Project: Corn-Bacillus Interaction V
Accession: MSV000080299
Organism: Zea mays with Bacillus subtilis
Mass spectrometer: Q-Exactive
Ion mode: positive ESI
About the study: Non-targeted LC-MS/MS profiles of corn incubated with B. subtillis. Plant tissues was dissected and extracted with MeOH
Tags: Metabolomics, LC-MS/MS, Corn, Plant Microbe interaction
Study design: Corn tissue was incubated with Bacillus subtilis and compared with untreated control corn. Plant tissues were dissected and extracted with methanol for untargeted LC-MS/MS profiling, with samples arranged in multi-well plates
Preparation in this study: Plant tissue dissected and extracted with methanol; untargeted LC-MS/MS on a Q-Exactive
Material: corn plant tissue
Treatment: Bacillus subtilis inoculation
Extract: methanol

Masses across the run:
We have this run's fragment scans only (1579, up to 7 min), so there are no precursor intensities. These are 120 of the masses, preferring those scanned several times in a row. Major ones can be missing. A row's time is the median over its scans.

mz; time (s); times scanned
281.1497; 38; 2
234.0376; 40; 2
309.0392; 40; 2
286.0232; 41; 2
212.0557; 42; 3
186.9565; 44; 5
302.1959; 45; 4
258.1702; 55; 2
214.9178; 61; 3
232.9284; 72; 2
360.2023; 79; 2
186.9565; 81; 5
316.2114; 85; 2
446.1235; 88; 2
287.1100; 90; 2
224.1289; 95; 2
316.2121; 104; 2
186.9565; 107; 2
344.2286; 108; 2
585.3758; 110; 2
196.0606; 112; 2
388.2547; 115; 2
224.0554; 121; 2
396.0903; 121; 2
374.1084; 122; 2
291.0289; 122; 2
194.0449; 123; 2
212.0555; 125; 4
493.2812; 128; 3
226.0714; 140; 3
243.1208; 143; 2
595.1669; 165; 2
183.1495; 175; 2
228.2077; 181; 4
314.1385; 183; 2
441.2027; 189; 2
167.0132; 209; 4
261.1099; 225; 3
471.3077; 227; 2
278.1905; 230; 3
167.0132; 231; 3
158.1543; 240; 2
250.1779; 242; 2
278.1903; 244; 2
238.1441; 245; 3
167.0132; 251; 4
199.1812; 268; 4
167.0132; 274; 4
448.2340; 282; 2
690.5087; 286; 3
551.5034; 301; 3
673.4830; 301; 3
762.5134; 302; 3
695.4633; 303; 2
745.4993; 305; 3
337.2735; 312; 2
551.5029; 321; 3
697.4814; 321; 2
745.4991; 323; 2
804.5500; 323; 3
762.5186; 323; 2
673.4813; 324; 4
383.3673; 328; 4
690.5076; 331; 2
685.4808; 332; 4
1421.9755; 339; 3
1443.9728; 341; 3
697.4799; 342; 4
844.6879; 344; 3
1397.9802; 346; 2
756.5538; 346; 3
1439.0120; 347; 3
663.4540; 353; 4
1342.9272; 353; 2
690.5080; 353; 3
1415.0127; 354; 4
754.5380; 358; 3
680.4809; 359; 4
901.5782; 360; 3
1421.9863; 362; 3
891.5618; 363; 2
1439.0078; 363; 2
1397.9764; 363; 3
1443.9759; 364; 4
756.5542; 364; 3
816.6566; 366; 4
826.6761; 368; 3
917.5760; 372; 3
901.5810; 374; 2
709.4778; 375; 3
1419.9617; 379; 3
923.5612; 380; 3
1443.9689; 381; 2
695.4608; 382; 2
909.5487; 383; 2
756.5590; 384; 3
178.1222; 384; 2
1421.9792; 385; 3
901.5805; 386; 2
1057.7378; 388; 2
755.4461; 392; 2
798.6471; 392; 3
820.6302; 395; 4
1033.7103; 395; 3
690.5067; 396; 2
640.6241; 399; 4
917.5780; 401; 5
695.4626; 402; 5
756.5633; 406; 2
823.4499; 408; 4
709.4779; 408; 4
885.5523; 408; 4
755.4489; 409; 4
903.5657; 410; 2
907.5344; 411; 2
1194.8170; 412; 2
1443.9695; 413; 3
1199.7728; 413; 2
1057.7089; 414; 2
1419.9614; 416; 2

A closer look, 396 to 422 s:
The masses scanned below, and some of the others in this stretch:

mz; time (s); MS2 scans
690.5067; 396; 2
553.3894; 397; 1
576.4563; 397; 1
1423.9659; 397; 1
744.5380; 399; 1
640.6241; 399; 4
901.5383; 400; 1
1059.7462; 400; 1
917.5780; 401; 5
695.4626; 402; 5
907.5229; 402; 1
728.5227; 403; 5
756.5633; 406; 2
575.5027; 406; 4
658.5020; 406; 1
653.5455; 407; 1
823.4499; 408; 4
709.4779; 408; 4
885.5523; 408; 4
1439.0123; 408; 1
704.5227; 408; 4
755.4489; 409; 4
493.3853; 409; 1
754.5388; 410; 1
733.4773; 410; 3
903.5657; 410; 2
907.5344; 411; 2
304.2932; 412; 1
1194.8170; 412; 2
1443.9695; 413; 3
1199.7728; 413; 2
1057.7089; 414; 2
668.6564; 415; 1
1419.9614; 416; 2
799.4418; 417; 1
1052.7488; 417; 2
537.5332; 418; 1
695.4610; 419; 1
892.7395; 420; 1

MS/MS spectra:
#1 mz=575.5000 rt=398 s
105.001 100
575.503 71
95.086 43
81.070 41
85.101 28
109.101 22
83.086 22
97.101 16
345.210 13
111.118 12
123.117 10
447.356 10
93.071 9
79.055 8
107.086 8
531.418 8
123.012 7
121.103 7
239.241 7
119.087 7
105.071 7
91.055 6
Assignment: By mass alone: 123.117 C9H15+, 109.101 C8H13+, 107.086 C8H11+, 97.101 C7H13+, 95.086 C7H11+, 93.071 C7H9+, 85.101 C6H13+, 83.086 C6H11+, 81.070 C6H9+, 79.055 C6H7+.

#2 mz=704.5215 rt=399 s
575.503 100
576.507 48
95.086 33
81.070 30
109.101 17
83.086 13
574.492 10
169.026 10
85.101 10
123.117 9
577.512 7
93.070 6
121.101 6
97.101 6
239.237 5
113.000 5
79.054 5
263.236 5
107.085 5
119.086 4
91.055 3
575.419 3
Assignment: C38H75NO8P+; most likely C38H71O8P as [M+NH4]+. No structure assigned.
Assigned peaks:
- 79.054 C6H7+
- 81.070 C6H9+
- 83.086 C6H11+
- 85.101 C6H13+
- 93.070 C7H9+
- 95.086 C7H11+
- 97.101 C7H13+
- 107.085 C8H11+
- 109.101 C8H13+
- 113.000 CH6O4P+
- 121.101 C9H13+
- 123.117 C9H15+
- 169.026 C4H10O5P+
- 239.237 C16H31O+
- 263.236 C18H31O+
- 575.503 C37H67O4+

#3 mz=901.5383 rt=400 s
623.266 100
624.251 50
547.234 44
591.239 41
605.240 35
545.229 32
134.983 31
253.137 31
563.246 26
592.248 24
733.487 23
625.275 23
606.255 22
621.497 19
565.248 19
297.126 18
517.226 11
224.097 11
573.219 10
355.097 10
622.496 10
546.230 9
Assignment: No annotation.

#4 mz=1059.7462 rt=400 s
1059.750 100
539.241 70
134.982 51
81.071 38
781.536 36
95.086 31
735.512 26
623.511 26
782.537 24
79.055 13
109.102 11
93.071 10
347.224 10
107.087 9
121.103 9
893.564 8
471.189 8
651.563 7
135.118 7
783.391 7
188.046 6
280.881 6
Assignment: By mass alone: 109.102 C8H13+, 93.071 C7H9+, 81.071 C6H9+, 79.055 C6H7+.

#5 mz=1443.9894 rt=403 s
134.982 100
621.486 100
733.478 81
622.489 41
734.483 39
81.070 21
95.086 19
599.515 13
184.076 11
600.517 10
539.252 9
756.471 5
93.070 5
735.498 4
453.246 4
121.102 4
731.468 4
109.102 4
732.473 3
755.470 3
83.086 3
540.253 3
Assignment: By mass alone: 95.086 C7H11+, 81.070 C6H9+.

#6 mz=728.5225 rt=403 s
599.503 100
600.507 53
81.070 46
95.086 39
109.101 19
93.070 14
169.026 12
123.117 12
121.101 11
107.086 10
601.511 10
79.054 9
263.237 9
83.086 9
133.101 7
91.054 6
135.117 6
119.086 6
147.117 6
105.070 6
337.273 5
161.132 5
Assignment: Likely CCCCCC=CCC=CCCCCCCCC(=O)OCC(COP(=O)(O)OC)OC(=O)CCCCCCCC=CCC=CCCCCC or a close isomer (C40H71O8P, [M+NH4]+).
Assigned peaks:
- 79.054 C6H7+
- 81.070 C6H9+
- 83.086 C6H11+
- 91.054 C7H7+
- 93.070 C7H9+
- 95.086 C7H11+
- 105.070 C8H9+
- 107.086 C8H11+
- 109.101 C8H13+
- 119.086 C9H11+
- 121.101 C9H13+
- 123.117 C9H15+
- 133.101 C10H13+
- 135.117 C10H15+
- 147.117 C11H15+
- 161.132 C12H17+
- 169.026 C4H10O5P+
- 263.237 C18H31O+
- 337.273 C21H37O3+
- 599.503 C39H67O4+

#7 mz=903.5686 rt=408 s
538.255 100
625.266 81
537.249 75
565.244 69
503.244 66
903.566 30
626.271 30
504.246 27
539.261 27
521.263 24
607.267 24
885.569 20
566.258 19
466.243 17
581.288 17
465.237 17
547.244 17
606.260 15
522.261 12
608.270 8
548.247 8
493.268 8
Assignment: C55H75N4O7+; most likely C55H74N4O7 as [M+H]+. No structure assigned. A better scan would help confirm this.
Assigned peaks:
- 466.243 C22H34N4O7+•
- 521.263 C30H37N2O6+
- 522.261 C29H36N3O6+
- 537.249 C32H33N4O4+
- 538.255 C29H36N3O7+
- 547.244 C31H35N2O7+
- 565.244 C33H33N4O5+
- 581.288 C37H41O6+
- 606.260 C36H36N3O6+
- 607.267 C38H39O7+
- 625.266 C35H37N4O7+
- 903.566 C55H75N4O7+ precursor
Chance of each structure for C55H74N4O7 [M+H]+:
- C=Cc1c(C)c2cc3nc(c4c5nc(cc6[nH]c(cc1[nH]2)c(C)c6CC)C(C)=C5C(=O)OC4(O)C(=O)OC)C(CCC(=O)OCC=C(C)CCCC(C)CCCC(C)CCCC(C)C)C3C, p=7%
- CCC1=C(C)C2=NC1=CC1=C(C)C3=C(O)C(O)(C(=O)OC)C(=C4NC(=CC5=NC(=C2)C(C(C)=O)=C5C)C(C)C4CCC(=O)OCC=C(C)CCCC(C)CCCC(C)CCCC(C)C)C3=N1, p=4%
- not listed, p=89%

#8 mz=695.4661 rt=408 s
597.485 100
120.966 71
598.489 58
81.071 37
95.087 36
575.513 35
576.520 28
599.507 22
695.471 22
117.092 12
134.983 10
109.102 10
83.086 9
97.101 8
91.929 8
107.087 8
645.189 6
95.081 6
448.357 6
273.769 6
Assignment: Tentative composition C37H69NaO8P+. A better scan would help confirm this.

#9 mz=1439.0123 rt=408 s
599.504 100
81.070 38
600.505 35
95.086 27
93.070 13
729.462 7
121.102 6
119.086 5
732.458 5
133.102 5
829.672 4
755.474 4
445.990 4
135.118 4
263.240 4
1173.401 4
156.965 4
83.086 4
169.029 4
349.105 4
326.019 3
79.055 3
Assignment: Tentative composition C80H146NO16P2+. Another ion of the same compound would help confirm this. Some main peaks are unassigned, so the spectrum may be mixed.

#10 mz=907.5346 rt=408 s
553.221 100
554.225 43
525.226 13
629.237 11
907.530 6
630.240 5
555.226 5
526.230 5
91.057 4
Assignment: Tentative composition C55H72N4NaO6+.
Chance of each structure for C55H72N4O6 [M+Na]+:
- Pheophytin-b, C=Cc1c(C)c2cc3nc(c4c5[nH]c(cc6nc(cc1[nH]2)C(C=O)=C6CC)c(C)c5C(=O)C4C(=O)OC)C(CCC(=O)OCC=C(C)CCCC(C)CCCC(C)CCCC(C)C)C3C, p=13%
- not listed, p=87%

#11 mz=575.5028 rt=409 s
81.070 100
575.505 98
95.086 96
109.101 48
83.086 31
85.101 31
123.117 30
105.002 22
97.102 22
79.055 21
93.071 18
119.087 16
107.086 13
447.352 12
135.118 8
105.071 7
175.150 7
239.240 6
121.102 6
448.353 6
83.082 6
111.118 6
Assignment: Formula candidates: C37H67O4+ 0.60. Top candidate: [M+H]+ of C37H66O4. Under C37H67O4+: fragments: 123.117 C9H15+, 111.118 C8H15+, 109.101 C8H13+, 107.086 C8H11+, 105.071 C8H9+, 97.102 C7H13+, 95.086 C7H11+, 93.071 C7H9+, 85.101 C6H13+, 83.086 C6H11+, 81.070 C6H9+, 79.055 C6H7+.

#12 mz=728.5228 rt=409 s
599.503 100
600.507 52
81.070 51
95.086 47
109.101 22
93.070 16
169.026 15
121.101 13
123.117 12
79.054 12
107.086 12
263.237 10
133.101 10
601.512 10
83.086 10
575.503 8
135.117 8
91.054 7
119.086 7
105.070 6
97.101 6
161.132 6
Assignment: Likely CCCCCC=CCC=CCCCCCCCC(=O)OCC(COP(=O)(O)OC)OC(=O)CCCCCCCC=CCC=CCCCCC or a close isomer (C40H71O8P, [M+NH4]+).
Assigned peaks:
- 79.054 C6H7+
- 81.070 C6H9+
- 83.086 C6H11+
- 91.054 C7H7+
- 93.070 C7H9+
- 95.086 C7H11+
- 97.101 C7H13+
- 105.070 C8H9+
- 107.086 C8H11+
- 109.101 C8H13+
- 119.086 C9H11+
- 121.101 C9H13+
- 123.117 C9H15+
- 133.101 C10H13+
- 135.117 C10H15+
- 161.132 C12H17+
- 169.026 C4H10O5P+
- 263.237 C18H31O+
- 575.503 C37H67O4+ (C3H8NO4P lost)
- 599.503 C39H67O4+

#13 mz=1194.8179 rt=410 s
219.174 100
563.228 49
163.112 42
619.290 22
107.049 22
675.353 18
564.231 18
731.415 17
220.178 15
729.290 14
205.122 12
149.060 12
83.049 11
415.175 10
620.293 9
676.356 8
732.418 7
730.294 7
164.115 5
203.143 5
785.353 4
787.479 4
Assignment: Likely Antioxidant 1010, CC(C)(C)c1cc(CCC(=O)OCC(COC(=O)CCc2cc(C(C)(C)C)c(O)c(C(C)(C)C)c2)(COC(=O)CCc2cc(C(C)(C)C)c(O)c(C(C)(C)C)c2)COC(=O)CCc2cc(C(C)(C)C)c(O)c(C(C)(C)C)c2)cc(C(C)(C)C)c1O (C73H108O12, [M+NH4]+).
Assigned peaks:
- 83.049 C5H7O+
- 107.049 C7H7O+ hydroxybenzyl
- 149.060 C9H9O2+
- 163.112 C11H15O+
- 203.143 C14H19O+
- 205.122 C13H17O2+
- 219.174 C15H23O+ from *Cc1cc(C(C)(C)C)c(O)c(C(C)(C)C)c1
- 415.175 C23H27O7+
- 675.353 C40H51O9+
- 729.290 C41H45O12+
- 731.415 C44H59O9+
- 785.353 C45H53O12+
Chance of each structure for C73H108O12 [M+NH4]+:
- Antioxidant 1010, CC(C)(C)c1cc(CCC(=O)OCC(COC(=O)CCc2cc(C(C)(C)C)c(O)c(C(C)(C)C)c2)(COC(=O)CCc2cc(C(C)(C)C)c(O)c(C(C)(C)C)c2)COC(=O)CCc2cc(C(C)(C)C)c(O)c(C(C)(C)C)c2)cc(C(C)(C)C)c1O, p=84%
- not listed, p=16%

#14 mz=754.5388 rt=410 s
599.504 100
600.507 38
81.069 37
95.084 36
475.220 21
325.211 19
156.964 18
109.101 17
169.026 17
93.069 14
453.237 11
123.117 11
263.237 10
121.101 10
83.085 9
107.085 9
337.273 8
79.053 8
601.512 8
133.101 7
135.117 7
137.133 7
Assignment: The ion is C42H77NO8P+.
Assigned peaks:
- 79.053 C6H7+
- 81.069 C6H9+
- 83.085 C6H11+
- 107.085 C8H11+
- 109.101 C8H13+
- 121.101 C9H13+
- 123.117 C9H15+
- 133.101 C10H13+
- 135.117 C10H15+
- 137.133 C10H17+
- 169.026 C4H10O5P+
- 263.237 C18H31O+
- 337.273 C21H37O3+
- 599.504 C39H67O4+ (C3H10NO4P lost)

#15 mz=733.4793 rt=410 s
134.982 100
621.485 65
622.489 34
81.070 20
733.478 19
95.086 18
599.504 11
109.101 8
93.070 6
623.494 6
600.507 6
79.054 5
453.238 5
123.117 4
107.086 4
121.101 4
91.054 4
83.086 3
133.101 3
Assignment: [M+Na]+ of C40H71O8P; a weak lead is CCCCCC=CCC=CCCCCCCCC(=O)OCC(COP(=O)(O)OC)OC(=O)CCCCCCCC=CCC=CCCCCC or something close to it.
Assigned peaks:
- 79.054 C6H7+
- 81.070 C6H9+
- 93.070 C7H9+
- 95.086 C7H11+
- 107.086 C8H11+
- 109.101 C8H13+
- 123.117 C9H15+
- 134.982 CH5NaO4P+
- 453.238 C22H39NaO6P+
- 733.478 C40H71NaO8P+ precursor

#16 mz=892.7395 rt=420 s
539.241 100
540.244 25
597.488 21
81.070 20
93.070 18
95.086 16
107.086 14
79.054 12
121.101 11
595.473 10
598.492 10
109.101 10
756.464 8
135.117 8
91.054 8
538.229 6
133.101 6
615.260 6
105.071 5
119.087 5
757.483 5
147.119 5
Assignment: Level 3: TG 54:8 | C57H94O6 | [M+NH4]+.
Assigned peaks:
- 79.054 C6H7+
- 81.070 C6H9+
- 91.054 C7H7+
- 93.070 C7H9+
- 95.086 C7H11+
- 107.086 C8H11+
- 109.101 C8H13+
- 121.101 C9H13+
- 133.101 C10H13+
- 135.117 C10H15+
- 595.473 C39H63O4+
- 597.488 C39H65O4+

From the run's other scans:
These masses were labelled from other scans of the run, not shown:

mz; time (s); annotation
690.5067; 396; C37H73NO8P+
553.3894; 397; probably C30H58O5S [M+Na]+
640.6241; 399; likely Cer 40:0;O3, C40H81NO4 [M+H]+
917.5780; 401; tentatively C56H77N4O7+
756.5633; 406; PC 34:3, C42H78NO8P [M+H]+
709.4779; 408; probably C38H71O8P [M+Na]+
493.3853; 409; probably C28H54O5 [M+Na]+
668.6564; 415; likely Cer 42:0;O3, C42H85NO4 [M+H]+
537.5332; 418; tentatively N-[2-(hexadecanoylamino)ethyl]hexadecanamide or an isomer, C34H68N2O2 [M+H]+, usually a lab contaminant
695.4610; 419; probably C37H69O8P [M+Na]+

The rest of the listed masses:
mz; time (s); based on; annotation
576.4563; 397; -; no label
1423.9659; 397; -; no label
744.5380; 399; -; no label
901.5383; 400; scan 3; no label
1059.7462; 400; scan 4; no label
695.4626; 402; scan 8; tentatively C37H69NaO8P+
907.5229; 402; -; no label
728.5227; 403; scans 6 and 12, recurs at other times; likely CCCCCC=CCC=CCCCCCCCC(=O)OCC(COP(=O)(O)OC)OC(=O)CCCCCCCC=CCC=CCCCCC or an isomer, C40H71O8P [M+NH4]+ (perhaps background, or a peak's tail)
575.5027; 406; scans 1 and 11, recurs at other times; no label (perhaps background, or a peak's tail)
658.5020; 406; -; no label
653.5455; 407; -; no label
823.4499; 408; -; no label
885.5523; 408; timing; probably [M+H-H2O]+ of the molecule that gives 903.5657 (C55H74N4O7)
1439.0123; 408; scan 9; tentatively C80H146NO16P2+ (the spectrum may be mixed)
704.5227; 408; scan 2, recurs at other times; probably C38H71O8P [M+NH4]+ (perhaps background, or a peak's tail)
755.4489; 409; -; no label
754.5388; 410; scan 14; C42H77NO8P+
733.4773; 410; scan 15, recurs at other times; tentatively CCCCCC=CCC=CCCCCCCCC(=O)OCC(COP(=O)(O)OC)OC(=O)CCCCCCCC=CCC=CCCCCC or an isomer, C40H71O8P [M+Na]+ (perhaps background, or a peak's tail)
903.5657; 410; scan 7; probably C55H74N4O7 [M+H]+
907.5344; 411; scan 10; tentatively C55H72N4NaO6+
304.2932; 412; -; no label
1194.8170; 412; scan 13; likely Antioxidant 1010, C73H108O12 [M+NH4]+, usually a lab contaminant
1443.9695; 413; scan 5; no label
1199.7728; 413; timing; probably [M+Na]+ of the molecule that gives 1194.8170 (likely Antioxidant 1010), usually a lab contaminant
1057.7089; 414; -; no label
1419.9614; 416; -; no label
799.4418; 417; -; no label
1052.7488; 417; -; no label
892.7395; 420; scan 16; TG 54:8, C57H94O6 [M+NH4]+

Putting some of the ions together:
- At 410 s, 2 masses probably come from one molecule, C55H74N4O7: 903.5657 [M+H]+ and 885.5523 [M+H-H2O]+.
- At 412 s, 2 masses probably come from one molecule, likely Antioxidant 1010 (C73H108O12), usually a lab contaminant: 1194.8170 [M+NH4]+ and 1199.7728 [M+Na]+.